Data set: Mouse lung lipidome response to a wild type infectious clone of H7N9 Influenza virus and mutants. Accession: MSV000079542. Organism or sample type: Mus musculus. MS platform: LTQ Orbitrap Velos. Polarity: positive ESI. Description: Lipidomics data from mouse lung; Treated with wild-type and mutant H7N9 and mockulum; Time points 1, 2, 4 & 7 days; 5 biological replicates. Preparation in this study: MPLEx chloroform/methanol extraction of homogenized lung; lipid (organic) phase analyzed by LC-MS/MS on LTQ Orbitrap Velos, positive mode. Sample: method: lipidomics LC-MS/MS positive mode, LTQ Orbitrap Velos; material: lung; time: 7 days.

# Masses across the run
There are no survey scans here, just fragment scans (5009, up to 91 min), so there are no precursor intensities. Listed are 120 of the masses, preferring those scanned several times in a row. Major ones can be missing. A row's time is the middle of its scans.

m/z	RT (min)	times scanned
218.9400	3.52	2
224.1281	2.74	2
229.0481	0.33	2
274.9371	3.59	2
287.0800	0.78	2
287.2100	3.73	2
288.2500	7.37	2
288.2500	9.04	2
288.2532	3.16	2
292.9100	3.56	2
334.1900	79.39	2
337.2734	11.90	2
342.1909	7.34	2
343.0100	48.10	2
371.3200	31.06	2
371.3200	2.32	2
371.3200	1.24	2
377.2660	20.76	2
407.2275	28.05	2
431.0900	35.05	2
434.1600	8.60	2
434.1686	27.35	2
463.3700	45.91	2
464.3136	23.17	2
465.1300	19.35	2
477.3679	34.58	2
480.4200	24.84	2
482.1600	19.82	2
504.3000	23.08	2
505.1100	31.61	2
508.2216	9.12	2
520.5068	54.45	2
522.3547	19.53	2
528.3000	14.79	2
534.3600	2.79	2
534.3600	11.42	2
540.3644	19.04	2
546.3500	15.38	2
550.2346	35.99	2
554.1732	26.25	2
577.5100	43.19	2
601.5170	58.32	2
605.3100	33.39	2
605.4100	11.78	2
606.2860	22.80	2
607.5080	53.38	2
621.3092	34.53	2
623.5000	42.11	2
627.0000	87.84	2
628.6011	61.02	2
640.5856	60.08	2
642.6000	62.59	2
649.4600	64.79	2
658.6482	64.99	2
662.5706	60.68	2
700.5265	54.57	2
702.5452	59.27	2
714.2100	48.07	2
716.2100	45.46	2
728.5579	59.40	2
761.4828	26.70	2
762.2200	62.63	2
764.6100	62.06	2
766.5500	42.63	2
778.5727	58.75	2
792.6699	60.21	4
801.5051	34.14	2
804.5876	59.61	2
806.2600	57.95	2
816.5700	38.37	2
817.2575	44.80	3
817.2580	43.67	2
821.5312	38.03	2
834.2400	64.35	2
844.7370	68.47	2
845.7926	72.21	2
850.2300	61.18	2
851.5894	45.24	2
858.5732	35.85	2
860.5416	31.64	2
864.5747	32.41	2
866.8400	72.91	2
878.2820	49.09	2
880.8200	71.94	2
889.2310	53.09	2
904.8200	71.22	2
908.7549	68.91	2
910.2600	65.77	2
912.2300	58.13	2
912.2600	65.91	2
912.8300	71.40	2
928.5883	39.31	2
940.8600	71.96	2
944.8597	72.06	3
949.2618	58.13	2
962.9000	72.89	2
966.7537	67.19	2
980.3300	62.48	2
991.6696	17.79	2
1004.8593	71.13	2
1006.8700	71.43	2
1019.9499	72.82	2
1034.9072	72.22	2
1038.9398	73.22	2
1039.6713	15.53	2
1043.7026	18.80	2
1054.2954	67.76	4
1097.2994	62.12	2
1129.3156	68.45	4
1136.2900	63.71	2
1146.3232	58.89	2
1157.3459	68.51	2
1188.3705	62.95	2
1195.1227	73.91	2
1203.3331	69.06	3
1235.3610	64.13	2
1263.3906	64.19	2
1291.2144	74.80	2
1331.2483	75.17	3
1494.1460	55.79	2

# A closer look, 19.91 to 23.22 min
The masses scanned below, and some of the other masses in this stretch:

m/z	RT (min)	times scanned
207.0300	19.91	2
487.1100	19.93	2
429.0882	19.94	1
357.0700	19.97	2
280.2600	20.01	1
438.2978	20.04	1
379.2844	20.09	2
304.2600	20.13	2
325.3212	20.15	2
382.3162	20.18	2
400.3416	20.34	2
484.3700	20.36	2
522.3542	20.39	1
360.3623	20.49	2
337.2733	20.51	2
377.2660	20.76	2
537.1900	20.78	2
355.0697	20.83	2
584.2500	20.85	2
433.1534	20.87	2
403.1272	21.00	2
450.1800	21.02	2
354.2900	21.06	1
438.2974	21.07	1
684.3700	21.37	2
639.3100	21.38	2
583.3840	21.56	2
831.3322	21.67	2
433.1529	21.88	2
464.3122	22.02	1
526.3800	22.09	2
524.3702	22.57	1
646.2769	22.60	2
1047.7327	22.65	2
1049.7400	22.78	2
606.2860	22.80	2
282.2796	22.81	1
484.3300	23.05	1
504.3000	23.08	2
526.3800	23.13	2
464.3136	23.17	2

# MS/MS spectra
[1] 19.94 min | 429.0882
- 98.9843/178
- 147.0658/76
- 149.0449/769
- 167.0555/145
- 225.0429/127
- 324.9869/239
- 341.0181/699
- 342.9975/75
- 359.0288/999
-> Likely siloxane background ion.

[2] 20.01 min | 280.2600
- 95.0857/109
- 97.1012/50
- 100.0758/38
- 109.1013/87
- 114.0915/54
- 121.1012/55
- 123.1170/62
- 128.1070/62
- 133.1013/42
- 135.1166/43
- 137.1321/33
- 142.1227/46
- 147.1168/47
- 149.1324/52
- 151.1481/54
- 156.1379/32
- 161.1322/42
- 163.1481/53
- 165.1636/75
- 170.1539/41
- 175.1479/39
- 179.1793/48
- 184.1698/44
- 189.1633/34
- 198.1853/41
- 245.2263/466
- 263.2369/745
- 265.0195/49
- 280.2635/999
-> Best ion formula, uncertain: C18H34NO+.
Fragment ions: 95.0857: C7H11+ | 97.1012: C7H13+ | 100.0758: C5H10NO+ | 109.1013: C8H13+ | 114.0915: C6H12NO+ | 121.1012: C9H13+ | 123.1170: C9H15+ | 128.1070: C7H14NO+ | 133.1013: C10H13+ | 135.1166: C10H15+ | 137.1321: C10H17+ | 142.1227: C8H16NO+ | 147.1168: C11H15+ | 149.1324: C11H17+ | 151.1481: C11H19+ | 156.1379: C9H18NO+ | 163.1481: C12H19+ | 165.1636: C12H21+ | 170.1539: C10H20NO+ | 179.1793: C13H23+ | 184.1698: C11H22NO+ loss of C7H12 | 198.1853: C12H24NO+ loss of C6H10 | 245.2263: C18H29+ loss of H2O + NH3 | 263.2369: C18H31O+ loss of NH3 | 280.2635: C18H34NO+ (precursor)

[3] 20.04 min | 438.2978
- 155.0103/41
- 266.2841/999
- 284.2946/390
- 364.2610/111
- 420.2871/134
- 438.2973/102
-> Lipid LPE O-16:1 (C21H44NO6P, [M+H]+), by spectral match. The chain is known only by its carbons and double bonds. Class: ether lysophosphatidylethanolamine.
Fragment ions: 155.0103: C3H8O5P+ | 266.2841: C18H36N+ | 284.2946: C18H38NO+ | 364.2610: C18H39NO4P+ loss of C3H6O2 | 420.2871: C21H43NO5P+ loss of H2O | 438.2973: C21H45NO6P+ (precursor)

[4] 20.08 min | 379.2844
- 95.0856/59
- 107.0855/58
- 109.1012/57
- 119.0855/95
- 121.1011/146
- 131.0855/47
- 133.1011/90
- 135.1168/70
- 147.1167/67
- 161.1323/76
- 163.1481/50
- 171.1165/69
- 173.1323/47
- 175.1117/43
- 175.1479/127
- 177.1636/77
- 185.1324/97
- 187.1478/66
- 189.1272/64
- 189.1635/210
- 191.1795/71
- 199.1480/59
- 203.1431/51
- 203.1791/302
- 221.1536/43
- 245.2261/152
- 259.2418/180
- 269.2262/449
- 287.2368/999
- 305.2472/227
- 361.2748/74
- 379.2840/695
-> C23H39O4+; most likely C23H38O4 as [M+H]+. No structure assigned. Class: Glycerolipids.
Fragment ions: 95.0856: C7H11+ | 107.0855: C8H11+ | 109.1012: C8H13+ | 119.0855: C9H11+ | 121.1011: C9H13+ | 131.0855: C10H11+ | 133.1011: C10H13+ | 135.1168: C10H15+ | 147.1167: C11H15+ | 161.1323: C12H17+ | 163.1481: C12H19+ | 171.1165: C13H15+ | 173.1323: C13H17+ | 175.1117: C12H15O+ | 175.1479: C13H19+ | 177.1636: C13H21+ | 185.1324: C14H17+ | 187.1478: C14H19+ | 189.1272: C13H17O+ | 189.1635: C14H21+ | 191.1795: C14H23+ | 199.1480: C15H19+ | 203.1431: C14H19O+ | 203.1791: C15H23+ | 221.1536: C14H21O2+ | 245.2261: C18H29+ | 259.2418: C19H31+ | 269.2262: C20H29+ | 287.2368: C20H31O+ loss of C3H8O3 | 305.2472: C20H33O2+ loss of C3H6O2 | 361.2748: C23H37O3+ loss of H2O | 379.2840: C23H39O4+ (precursor)

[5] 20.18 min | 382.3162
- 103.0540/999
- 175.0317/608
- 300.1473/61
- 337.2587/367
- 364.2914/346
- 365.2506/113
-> Mass differences fit C2H7N to 337.2587. Low-mass fragments fit 103.0540 C8H7+. No formula scored well. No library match.

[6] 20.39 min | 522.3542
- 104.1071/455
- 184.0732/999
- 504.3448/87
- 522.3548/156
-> lysophosphatidylcholine; LPC 18:1; C26H52NO7P; [M+H]+.
Fragment ions: 104.1071: C5H14NO+ | 184.0732: C5H15NO4P+ | 504.3448: C26H51NO6P+ loss of H2O | 522.3548: C26H53NO7P+ (precursor)

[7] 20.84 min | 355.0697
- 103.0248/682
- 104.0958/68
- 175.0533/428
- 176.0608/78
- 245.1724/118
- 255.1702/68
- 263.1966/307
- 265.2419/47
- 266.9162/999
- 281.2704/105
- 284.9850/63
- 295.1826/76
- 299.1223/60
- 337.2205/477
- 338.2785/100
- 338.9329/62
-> Likely siloxane background ion. A better scan would help confirm this.

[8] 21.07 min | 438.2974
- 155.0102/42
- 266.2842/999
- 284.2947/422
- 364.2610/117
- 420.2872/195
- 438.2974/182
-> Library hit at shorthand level: LPE O-16:1 | C21H44NO6P | [M+H]+. Double-bond position and branching are not determined. Class: ether lysophosphatidylethanolamine.
Fragment ions: 155.0102: C3H8O5P+ | 266.2842: C18H36N+ | 284.2947: C18H38NO+ | 364.2610: C18H39NO4P+ loss of C3H6O2 | 420.2872: C21H43NO5P+ loss of H2O | 438.2974: C21H45NO6P+ (precursor)

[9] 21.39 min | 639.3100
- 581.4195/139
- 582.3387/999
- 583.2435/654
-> No formula scored well. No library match.

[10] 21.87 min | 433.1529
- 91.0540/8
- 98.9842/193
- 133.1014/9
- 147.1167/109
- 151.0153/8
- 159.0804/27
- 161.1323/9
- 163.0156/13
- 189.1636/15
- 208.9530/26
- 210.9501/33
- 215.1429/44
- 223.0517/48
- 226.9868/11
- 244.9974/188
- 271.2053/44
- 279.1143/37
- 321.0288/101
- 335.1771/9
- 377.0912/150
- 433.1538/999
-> Mass differences fit C4H8 to 377.0912. Low-mass fragments fit 147.1167 C11H15+. Ranked ion formulas (unconfirmed): C24H27NaO4P+ 0.09. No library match.

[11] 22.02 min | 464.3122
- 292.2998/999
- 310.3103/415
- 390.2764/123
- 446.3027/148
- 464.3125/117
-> [M+H]+ of LPE O-18:2, C23H46NO6P.
Fragment ions: 292.2998: C20H38N+ | 310.3103: C20H40NO+ | 390.2764: C20H41NO4P+ loss of C3H6O2 | 446.3027: C23H45NO5P+ loss of H2O | 464.3125: C23H47NO6P+ (precursor)

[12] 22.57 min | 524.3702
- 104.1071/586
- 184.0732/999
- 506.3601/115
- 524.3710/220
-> LPC 18:0, C26H54NO7P, [M+H]+; lysophosphatidylcholine by its class-specific fragments.
Fragment ions: 104.1071: C5H14NO+ | 184.0732: C5H15NO4P+ | 506.3601: C26H53NO6P+ loss of H2O | 524.3710: C26H55NO7P+ (precursor)

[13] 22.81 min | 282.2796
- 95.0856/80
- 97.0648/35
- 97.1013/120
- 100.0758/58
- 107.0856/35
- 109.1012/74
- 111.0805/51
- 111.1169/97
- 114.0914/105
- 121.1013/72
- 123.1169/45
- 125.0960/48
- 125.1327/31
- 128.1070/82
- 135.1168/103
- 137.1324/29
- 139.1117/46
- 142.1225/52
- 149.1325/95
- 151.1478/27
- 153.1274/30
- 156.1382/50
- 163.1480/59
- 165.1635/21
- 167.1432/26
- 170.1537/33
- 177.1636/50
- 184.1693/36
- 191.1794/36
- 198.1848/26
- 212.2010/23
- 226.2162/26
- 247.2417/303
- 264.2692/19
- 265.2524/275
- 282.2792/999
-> FA 18:1 amide, C18H35NO, [M+H]+ (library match).
Fragment ions: 95.0856: C7H11+ | 97.0648: C6H9O+ | 97.1013: C7H13+ | 100.0758: C5H10NO+ | 107.0856: C8H11+ | 109.1012: C8H13+ | 111.0805: C7H11O+ | 111.1169: C8H15+ | 114.0914: C6H12NO+ | 121.1013: C9H13+ | 123.1169: C9H15+ | 125.0960: C8H13O+ | 125.1327: C9H17+ | 128.1070: C7H14NO+ | 135.1168: C10H15+ | 137.1324: C10H17+ | 139.1117: C9H15O+ | 142.1225: C8H16NO+ | 149.1325: C11H17+ | 151.1478: C11H19+ | 153.1274: C10H17O+ | 156.1382: C9H18NO+ | 165.1635: C12H21+ | 167.1432: C11H19O+ | 170.1537: C10H20NO+ | 184.1693: C11H22NO+ loss of C7H14 | 198.1848: C12H24NO+ loss of C6H12 | 212.2010: C13H26NO+ loss of C5H10 | 226.2162: C14H28NO+ loss of C4H8 | 247.2417: C18H31+ loss of H2O + NH3 | 265.2524: C18H33O+ loss of NH3 | 282.2792: C18H36NO+ (precursor)

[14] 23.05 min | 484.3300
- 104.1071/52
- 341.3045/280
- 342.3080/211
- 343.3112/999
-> Mass differences fit C2H8NO4P to 343.3112. Low-mass fragments fit 104.1071 C5H14NO+. No formula scored well. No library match.

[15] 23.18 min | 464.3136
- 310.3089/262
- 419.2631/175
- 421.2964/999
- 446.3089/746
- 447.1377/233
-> Ion formula C23H47NO6P+; adduct and structure open. A better scan would help confirm this.

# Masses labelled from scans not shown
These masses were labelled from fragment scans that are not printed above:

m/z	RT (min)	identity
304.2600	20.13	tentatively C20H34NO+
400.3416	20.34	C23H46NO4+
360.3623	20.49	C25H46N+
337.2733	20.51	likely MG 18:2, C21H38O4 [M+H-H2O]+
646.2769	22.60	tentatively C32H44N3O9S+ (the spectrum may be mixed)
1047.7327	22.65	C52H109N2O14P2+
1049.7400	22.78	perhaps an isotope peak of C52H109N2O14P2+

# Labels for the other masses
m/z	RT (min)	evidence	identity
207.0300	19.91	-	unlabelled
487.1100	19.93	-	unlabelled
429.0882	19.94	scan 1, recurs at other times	probably a siloxane background ion (perhaps background, or a peak's tail)
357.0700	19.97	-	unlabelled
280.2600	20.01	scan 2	tentatively C18H34NO+
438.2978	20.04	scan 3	putatively LPE O-16:1, C21H44NO6P [M+H]+
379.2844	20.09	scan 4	probably C23H38O4 [M+H]+
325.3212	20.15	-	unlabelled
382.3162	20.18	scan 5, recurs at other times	unlabelled (perhaps background, or a peak's tail)
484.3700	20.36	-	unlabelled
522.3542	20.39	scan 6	LPC 18:1, C26H52NO7P [M+H]+
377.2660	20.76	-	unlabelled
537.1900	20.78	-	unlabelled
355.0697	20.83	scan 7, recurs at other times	probably a siloxane background ion (perhaps background, or a peak's tail)
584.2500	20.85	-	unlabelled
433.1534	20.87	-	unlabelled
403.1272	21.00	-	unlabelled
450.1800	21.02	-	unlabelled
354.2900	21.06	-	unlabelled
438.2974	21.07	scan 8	putatively LPE O-16:1, C21H44NO6P [M+H]+
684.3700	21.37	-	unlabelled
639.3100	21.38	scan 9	unlabelled
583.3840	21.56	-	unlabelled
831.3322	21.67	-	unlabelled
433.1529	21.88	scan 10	unlabelled
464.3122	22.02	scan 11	LPE O-18:2, C23H46NO6P [M+H]+
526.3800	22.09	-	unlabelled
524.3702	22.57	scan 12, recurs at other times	LPC 18:0, C26H54NO7P [M+H]+ (perhaps background, or a peak's tail)
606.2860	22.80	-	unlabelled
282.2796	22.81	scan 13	putatively FA 18:1 amide, C18H35NO [M+H]+, usually a lab contaminant
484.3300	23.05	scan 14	unlabelled
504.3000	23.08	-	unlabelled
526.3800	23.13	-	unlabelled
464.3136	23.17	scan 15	probably C23H47NO6P+